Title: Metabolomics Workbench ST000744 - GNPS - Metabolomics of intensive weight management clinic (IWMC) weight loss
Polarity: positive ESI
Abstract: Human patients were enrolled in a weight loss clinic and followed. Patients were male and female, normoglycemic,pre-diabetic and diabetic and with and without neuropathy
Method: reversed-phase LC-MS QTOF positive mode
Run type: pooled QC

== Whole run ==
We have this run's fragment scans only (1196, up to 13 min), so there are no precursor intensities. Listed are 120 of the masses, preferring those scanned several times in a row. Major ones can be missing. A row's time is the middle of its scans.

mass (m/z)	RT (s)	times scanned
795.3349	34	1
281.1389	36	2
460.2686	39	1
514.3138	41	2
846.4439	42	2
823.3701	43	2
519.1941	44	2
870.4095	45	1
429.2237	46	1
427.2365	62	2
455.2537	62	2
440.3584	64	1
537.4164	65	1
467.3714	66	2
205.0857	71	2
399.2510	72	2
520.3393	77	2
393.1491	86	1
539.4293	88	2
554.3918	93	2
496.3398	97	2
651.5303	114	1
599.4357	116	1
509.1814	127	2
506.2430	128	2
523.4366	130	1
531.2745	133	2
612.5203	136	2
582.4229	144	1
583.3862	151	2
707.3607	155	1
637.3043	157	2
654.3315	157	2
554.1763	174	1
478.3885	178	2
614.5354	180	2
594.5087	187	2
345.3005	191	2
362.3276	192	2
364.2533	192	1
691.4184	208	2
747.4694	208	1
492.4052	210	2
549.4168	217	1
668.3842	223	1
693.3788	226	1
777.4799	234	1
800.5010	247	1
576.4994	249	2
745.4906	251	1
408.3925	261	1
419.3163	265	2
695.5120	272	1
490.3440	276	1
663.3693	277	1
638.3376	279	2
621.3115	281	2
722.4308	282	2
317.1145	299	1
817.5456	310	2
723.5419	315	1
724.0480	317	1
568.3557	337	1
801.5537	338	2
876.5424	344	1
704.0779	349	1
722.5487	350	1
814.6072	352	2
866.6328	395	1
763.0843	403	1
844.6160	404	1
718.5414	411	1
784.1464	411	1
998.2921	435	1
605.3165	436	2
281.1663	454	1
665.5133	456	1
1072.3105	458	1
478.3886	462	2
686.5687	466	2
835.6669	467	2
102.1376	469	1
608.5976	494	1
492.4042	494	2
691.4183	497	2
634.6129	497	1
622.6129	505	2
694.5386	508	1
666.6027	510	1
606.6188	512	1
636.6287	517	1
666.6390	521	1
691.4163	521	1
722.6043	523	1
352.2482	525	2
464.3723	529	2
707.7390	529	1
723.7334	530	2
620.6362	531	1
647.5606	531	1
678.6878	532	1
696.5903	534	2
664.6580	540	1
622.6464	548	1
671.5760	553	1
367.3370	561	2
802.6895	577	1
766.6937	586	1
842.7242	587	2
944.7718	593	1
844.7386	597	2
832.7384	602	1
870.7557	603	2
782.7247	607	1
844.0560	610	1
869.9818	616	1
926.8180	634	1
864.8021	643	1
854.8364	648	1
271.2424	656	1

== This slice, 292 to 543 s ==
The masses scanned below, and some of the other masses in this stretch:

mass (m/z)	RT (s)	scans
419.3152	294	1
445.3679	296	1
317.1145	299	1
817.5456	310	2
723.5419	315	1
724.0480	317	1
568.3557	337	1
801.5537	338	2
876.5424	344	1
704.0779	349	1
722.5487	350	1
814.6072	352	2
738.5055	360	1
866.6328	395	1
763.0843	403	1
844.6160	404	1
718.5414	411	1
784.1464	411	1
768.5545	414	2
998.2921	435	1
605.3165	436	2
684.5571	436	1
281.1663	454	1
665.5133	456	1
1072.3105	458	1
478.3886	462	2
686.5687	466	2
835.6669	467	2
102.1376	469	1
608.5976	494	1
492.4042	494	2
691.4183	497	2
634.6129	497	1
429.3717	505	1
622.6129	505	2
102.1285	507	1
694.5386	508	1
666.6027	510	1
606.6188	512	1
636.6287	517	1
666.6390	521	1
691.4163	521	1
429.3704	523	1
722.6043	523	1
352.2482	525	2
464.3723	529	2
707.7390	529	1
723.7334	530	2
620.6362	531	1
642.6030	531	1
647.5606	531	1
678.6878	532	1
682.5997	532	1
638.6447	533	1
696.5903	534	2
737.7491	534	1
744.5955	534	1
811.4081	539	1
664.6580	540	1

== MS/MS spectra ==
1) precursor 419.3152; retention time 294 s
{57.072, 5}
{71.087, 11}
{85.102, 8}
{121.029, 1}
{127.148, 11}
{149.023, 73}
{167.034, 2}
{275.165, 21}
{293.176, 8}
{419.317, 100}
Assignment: [M+H]+ of C26H42O4; probably Diisononyl phthalate, CC(C)CCCCCCOC(=O)c1ccccc1C(=O)OCCCCCCC(C)C or a near isomer.
Annotated peaks: 419.317 precursor; 293.176 C17H25O4+; 275.165 C17H23O3+; 149.023 C8H5O3+; 127.148 C9H19+; 85.102 C6H13+

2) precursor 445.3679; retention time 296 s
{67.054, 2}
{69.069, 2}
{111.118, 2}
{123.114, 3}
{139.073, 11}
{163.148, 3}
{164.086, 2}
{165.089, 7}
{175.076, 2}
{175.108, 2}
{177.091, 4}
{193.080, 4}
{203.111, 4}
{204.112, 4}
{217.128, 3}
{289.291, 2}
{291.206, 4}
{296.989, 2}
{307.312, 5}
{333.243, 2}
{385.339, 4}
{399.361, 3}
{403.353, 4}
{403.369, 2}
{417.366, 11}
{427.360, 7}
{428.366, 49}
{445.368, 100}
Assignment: Ion formula probably C29H49O3+.
Annotated peaks: 445.368 precursor; 428.366 C29H48O2+•; 399.361 C28H47O+ (loss of CH2O2); 333.243 C21H33O3+; 177.091 C11H13O2+; 175.076 C11H11O2+; 163.148 C12H19+; 69.069 C5H9+; 67.054 C5H7+

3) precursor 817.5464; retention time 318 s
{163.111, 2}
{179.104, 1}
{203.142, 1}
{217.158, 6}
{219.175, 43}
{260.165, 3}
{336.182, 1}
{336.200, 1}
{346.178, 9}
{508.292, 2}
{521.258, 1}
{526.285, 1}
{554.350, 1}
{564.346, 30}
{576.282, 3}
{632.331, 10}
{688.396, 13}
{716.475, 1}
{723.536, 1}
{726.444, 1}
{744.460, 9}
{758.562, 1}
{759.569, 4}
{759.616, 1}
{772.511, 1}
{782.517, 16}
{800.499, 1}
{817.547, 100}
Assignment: C48H73N4O7+; most likely C48H69N3O7 as [M+NH4]+. No structure assigned. Likely class: Benzene and substituted derivatives.
Annotated peaks: 817.547 precursor; 744.460 C44H62N3O7+ (loss of C4H11N); 688.396 C40H54N3O7+; 632.331 C36H46N3O7+; 564.346 C33H46N3O5+; 260.165 C16H22NO2+; 219.175 C15H23O+; 217.158 C15H21O+
Chance of each structure for C48H69N3O7 [M+NH4]+: CC(C)(C)c1cc(Cn2c(=O)n(Cc3cc(C(C)(C)C)c(O)c(C(C)(C)C)c3)c(=O)n(C(O)c3cc(C(C)(C)C)c(O)c(C(C)(C)C)c3)c2=O)cc(C(C)(C)C)c1O (in silico) (0.12); CC(C)(C)c1cc(Cn2c(=O)n(Cc3cc(C(C)(C)C)c(O)c(C(C)(C)C)c3)c(=O)n(Cc3cc(C(C)(C)C)c(O)c(C(C)(C)CO)c3)c2=O)cc(C(C)(C)C)c1O (in silico) (0.04); not listed (0.84)

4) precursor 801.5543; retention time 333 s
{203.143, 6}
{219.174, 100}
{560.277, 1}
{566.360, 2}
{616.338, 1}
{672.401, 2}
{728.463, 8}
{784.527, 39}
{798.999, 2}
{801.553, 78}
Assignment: Tentatively Irganox 3114, CC(C)(C)c1cc(Cn2c(=O)n(Cc3cc(C(C)(C)C)c(O)c(C(C)(C)C)c3)c(=O)n(Cc3cc(C(C)(C)C)c(O)c(C(C)(C)C)c3)c2=O)cc(C(C)(C)C)c1O (C48H69N3O6, [M+NH4]+). Likely class: Benzene and substituted derivatives.
Annotated peaks: 801.553 precursor; 784.527 C48H70N3O6+ (loss of NH3); 728.463 C44H62N3O6+ (loss of C4H11N); 219.174 C15H23O+; 203.143 C14H19O+
Chance of each structure for C48H69N3O6 [M+NH4]+: Irganox 3114, CC(C)(C)c1cc(Cn2c(=O)n(Cc3cc(C(C)(C)C)c(O)c(C(C)(C)C)c3)c(=O)n(Cc3cc(C(C)(C)C)c(O)c(C(C)(C)C)c3)c2=O)cc(C(C)(C)C)c1O (0.66); not listed (0.34)

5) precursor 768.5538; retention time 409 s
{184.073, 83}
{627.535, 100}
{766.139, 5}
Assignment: The ion is C43H79NO8P+.
Annotated peaks: 627.535 C41H71O4+; 184.073 C5H15NO4P+

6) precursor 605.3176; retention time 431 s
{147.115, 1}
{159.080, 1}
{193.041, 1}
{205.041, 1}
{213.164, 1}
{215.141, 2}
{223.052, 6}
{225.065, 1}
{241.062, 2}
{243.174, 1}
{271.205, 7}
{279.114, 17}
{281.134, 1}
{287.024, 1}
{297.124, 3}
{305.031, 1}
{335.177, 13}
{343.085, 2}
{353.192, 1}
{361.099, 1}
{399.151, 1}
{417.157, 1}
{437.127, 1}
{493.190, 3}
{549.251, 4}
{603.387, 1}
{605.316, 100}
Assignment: Level 3: C33H50O6P2 | [M+H]+ | Bis (2,4-di-tert-butylphenyl) pentaerythritol diphosphite or isomer | CC(C)(C)c1ccc(OP2OCC3(CO2)COP(Oc2ccc(C(C)(C)C)cc2C(C)(C)C)OC3)c(C(C)(C)C)c1.
Annotated peaks: 605.316 precursor; 335.177 C19H28O3P+; 279.114 C15H20O3P+; 271.205 C19H27O+; 243.174 C17H23O+; 223.052 C11H12O3P+; 213.164 C16H21+; 159.080 C11H11O+

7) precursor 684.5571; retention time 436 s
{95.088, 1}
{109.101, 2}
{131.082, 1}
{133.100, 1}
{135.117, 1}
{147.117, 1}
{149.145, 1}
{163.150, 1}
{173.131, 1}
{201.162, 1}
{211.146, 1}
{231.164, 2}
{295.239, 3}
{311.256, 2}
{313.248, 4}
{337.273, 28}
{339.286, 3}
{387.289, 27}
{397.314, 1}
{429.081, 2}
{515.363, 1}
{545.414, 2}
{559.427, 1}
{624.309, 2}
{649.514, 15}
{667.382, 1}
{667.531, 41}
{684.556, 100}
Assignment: C43H74NO5+; most likely C43H70O5 as [M+NH4]+. No structure assigned. Likely class: Glycerolipids. A better scan would help confirm this.
Annotated peaks: 684.556 precursor; 667.531 C43H71O5+ (loss of NH3); 387.289 C25H39O3+; 337.273 C21H37O3+

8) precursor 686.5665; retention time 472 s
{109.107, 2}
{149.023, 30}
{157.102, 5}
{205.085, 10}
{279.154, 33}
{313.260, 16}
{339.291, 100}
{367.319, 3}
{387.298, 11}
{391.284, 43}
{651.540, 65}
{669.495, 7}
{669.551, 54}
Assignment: Ion formula probably C43H76NO5+.
Annotated peaks: 391.284 C24H39O4+; 205.085 C12H13O3+; 149.023 C8H5O3+

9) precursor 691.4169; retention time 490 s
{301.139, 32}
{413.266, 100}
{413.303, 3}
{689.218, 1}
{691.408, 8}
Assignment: Ion formula probably C40H60NaO8+. A better scan would help confirm this.

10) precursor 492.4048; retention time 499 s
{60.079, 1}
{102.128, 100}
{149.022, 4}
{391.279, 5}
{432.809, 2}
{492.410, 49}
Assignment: Ion formula probably C30H54NO4+.

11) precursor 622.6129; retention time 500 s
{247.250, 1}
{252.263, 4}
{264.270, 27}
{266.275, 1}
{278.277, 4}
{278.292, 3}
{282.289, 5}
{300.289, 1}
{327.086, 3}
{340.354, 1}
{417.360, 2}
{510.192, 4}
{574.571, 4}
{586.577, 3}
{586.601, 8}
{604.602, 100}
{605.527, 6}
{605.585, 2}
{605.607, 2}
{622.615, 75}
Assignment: C40H80NO3+; most likely C40H79NO3 as [M+H]+. No structure assigned. A better scan would help confirm this.
Annotated peaks: 622.615 precursor; 604.602 C40H78NO2+ (loss of H2O); 264.270 C18H34N+

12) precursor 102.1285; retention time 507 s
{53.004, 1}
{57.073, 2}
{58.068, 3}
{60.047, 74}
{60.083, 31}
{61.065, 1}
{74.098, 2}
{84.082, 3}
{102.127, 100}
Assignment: Ion formula probably C6H16N+.

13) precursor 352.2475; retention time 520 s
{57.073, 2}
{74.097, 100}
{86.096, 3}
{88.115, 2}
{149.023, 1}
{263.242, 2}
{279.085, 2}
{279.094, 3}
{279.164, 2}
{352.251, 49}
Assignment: The ion is C20H34NO4+. A better scan would help confirm this.
Annotated peaks: 352.251 precursor; 74.097 C4H12N+

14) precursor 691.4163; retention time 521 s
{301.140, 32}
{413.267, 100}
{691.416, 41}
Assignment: Ion formula probably C40H60NaO8+. A better scan would help confirm this.
Annotated peaks: 691.416 precursor; 301.140 C16H22NaO4+

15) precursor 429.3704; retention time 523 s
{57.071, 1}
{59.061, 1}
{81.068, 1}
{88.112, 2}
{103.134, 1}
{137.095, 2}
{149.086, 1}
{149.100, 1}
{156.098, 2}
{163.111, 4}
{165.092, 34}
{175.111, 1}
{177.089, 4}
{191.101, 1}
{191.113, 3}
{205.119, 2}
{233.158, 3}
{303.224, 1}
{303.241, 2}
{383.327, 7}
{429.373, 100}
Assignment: The ion is C29H49O2+. A better scan would help confirm this.
Annotated peaks: 429.373 precursor; 165.092 C10H13O2+; 163.111 C11H15O+

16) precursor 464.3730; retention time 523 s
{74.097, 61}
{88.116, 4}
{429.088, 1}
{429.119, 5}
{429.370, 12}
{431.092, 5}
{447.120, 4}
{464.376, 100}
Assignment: Ion formula probably C28H50NO4+.
Annotated peaks: 464.376 precursor; 74.097 C4H12N+

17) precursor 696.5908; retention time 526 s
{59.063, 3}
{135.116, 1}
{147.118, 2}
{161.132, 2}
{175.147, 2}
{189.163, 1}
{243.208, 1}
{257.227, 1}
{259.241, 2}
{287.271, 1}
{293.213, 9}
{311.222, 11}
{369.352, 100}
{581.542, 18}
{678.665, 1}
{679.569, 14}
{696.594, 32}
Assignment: C45H78NO4+; most likely C45H74O4 as [M+NH4]+. No structure assigned. Likely class: Steroids and steroid derivatives.
Annotated peaks: 696.594 precursor; 679.569 C45H75O4+ (loss of NH3); 369.352 C27H45+; 311.222 C18H31O4+

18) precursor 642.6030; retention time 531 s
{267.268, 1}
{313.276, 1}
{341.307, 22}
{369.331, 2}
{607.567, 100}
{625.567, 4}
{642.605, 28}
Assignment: The fragments point to diacylglycerol: DG 18:0_18:0, C39H76O5, [M+NH4]+.
Annotated peaks: 642.605 precursor; 607.567 C39H75O4+ (loss of H2O + NH3); 341.307 C21H41O3+

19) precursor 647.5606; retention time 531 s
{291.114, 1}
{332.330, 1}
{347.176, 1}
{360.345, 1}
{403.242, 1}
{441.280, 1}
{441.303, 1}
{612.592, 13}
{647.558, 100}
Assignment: Elutes with scan 18, and the two masses fit one molecule, C39H76O5, as [M+NH4]+ there and [M+Na]+ here. That would make the ion C39H76NaO5+.

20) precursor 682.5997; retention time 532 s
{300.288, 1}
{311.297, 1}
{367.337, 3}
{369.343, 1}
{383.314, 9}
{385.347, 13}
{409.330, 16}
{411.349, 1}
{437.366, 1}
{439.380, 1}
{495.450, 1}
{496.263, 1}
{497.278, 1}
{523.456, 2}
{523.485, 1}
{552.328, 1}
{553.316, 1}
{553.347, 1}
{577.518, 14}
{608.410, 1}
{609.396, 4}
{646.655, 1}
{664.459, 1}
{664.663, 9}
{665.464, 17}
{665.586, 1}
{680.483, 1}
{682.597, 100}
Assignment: The ion is C41H80NO6+. A better scan would help confirm this.
Annotated peaks: 682.597 precursor; 577.518 C37H69O4+; 439.380 C27H51O4+; 411.349 C25H47O4+; 409.330 C25H45O4+; 383.314 C23H43O4+; 367.337 C27H43+; 300.288 C18H38NO2+

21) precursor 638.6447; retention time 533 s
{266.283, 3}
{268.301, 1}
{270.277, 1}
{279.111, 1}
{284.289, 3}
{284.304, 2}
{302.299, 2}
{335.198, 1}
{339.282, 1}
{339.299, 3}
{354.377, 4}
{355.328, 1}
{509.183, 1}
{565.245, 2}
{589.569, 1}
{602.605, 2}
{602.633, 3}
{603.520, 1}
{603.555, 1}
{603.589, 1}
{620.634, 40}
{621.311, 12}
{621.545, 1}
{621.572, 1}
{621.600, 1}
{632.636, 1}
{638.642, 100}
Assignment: Ion formula probably C41H84NO3+. Another ion of the same compound would help confirm this.
Annotated peaks: 638.642 precursor; 620.634 C41H82NO2+ (loss of H2O); 266.283 C18H36N+

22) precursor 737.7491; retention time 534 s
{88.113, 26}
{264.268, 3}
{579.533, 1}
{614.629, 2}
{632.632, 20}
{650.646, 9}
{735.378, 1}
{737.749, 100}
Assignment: By mass alone: 88.113 C5H14N+. Ranked ion formulas (unconfirmed): C47H97N2O3+ 0.36.

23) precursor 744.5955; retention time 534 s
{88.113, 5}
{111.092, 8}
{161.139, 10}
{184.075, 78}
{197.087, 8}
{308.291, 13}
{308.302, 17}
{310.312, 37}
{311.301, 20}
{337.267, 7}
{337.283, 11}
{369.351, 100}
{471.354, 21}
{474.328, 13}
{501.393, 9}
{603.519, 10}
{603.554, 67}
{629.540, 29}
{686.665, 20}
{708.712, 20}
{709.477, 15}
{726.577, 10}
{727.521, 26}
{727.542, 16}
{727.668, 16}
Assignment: By mass alone: 161.139 C6H17N4O+, 111.092 C6H11N2+, 88.113 C5H14N+.

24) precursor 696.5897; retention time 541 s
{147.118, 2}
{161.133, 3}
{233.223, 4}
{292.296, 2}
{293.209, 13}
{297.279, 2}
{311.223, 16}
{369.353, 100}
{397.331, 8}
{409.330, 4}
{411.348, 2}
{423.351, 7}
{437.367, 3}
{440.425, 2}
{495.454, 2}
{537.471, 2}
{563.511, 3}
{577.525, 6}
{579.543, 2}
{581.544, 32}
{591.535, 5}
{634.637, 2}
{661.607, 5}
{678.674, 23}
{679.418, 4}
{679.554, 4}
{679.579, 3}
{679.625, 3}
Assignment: C45H78NO4+; most likely C45H74O4 as [M+NH4]+. No structure assigned.
Annotated peaks: 591.535 C38H71O4+; 397.331 C24H45O4+; 369.353 C27H45+; 311.223 C18H31O4+; 293.209 C18H29O3+

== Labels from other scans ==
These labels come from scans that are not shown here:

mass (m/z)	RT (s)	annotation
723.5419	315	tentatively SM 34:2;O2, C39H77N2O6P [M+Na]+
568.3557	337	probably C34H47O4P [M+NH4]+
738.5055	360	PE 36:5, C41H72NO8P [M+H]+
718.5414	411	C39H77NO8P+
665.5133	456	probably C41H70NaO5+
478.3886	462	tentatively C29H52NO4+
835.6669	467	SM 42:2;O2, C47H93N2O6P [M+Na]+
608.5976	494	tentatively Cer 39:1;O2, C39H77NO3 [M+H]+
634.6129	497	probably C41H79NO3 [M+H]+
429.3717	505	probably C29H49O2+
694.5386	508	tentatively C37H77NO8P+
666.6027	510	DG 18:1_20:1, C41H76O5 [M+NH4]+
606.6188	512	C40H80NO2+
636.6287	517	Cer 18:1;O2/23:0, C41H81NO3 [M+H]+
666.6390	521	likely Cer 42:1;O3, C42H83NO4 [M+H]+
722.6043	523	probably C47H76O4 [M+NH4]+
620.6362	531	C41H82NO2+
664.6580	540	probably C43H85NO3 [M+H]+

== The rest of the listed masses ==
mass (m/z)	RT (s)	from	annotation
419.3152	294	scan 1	likely Diisononyl phthalate or an isomer, C26H42O4 [M+H]+, usually a lab contaminant
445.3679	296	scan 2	tentatively C29H49O3+
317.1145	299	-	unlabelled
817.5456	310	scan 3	probably C48H69N3O7 [M+NH4]+
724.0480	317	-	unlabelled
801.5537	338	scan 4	tentatively Irganox 3114, C48H69N3O6 [M+NH4]+, usually a lab contaminant
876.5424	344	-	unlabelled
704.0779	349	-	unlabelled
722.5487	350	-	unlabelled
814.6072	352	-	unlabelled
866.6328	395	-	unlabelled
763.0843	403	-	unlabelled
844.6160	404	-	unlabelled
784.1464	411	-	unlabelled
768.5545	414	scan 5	C43H79NO8P+
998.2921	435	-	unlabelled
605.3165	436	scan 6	tentatively Bis (2,4-di-tert-butylphenyl) pentaerythritol diphosphite or an isomer, C33H50O6P2 [M+H]+, usually a lab contaminant
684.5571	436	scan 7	probably C43H70O5 [M+NH4]+
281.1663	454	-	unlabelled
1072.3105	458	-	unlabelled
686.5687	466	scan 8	tentatively C43H76NO5+
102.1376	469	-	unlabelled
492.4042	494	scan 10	tentatively C30H54NO4+
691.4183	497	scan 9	tentatively C40H60NaO8+
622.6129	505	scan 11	probably C40H79NO3 [M+H]+
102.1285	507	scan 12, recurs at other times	tentatively C6H16N+ (perhaps background, or a peak's tail)
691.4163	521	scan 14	tentatively C40H60NaO8+
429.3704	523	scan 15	probably C29H49O2+
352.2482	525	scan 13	probably C20H34NO4+
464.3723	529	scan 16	tentatively C28H50NO4+
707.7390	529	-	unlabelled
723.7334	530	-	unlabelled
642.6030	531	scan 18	DG 18:0_18:0, C39H76O5 [M+NH4]+
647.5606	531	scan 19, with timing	probably [M+Na]+ of the molecule that gives 642.6030 (DG 18:0_18:0)
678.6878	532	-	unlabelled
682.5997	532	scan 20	probably C41H80NO6+
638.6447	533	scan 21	tentatively C41H84NO3+
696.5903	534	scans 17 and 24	probably C45H74O4 [M+NH4]+
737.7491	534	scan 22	unlabelled
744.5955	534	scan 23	unlabelled
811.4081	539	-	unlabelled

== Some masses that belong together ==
- At 531 s, 2 masses probably come from one molecule, DG 18:0_18:0 (C39H76O5): 642.6030 [M+NH4]+ and 647.5606 [M+Na]+.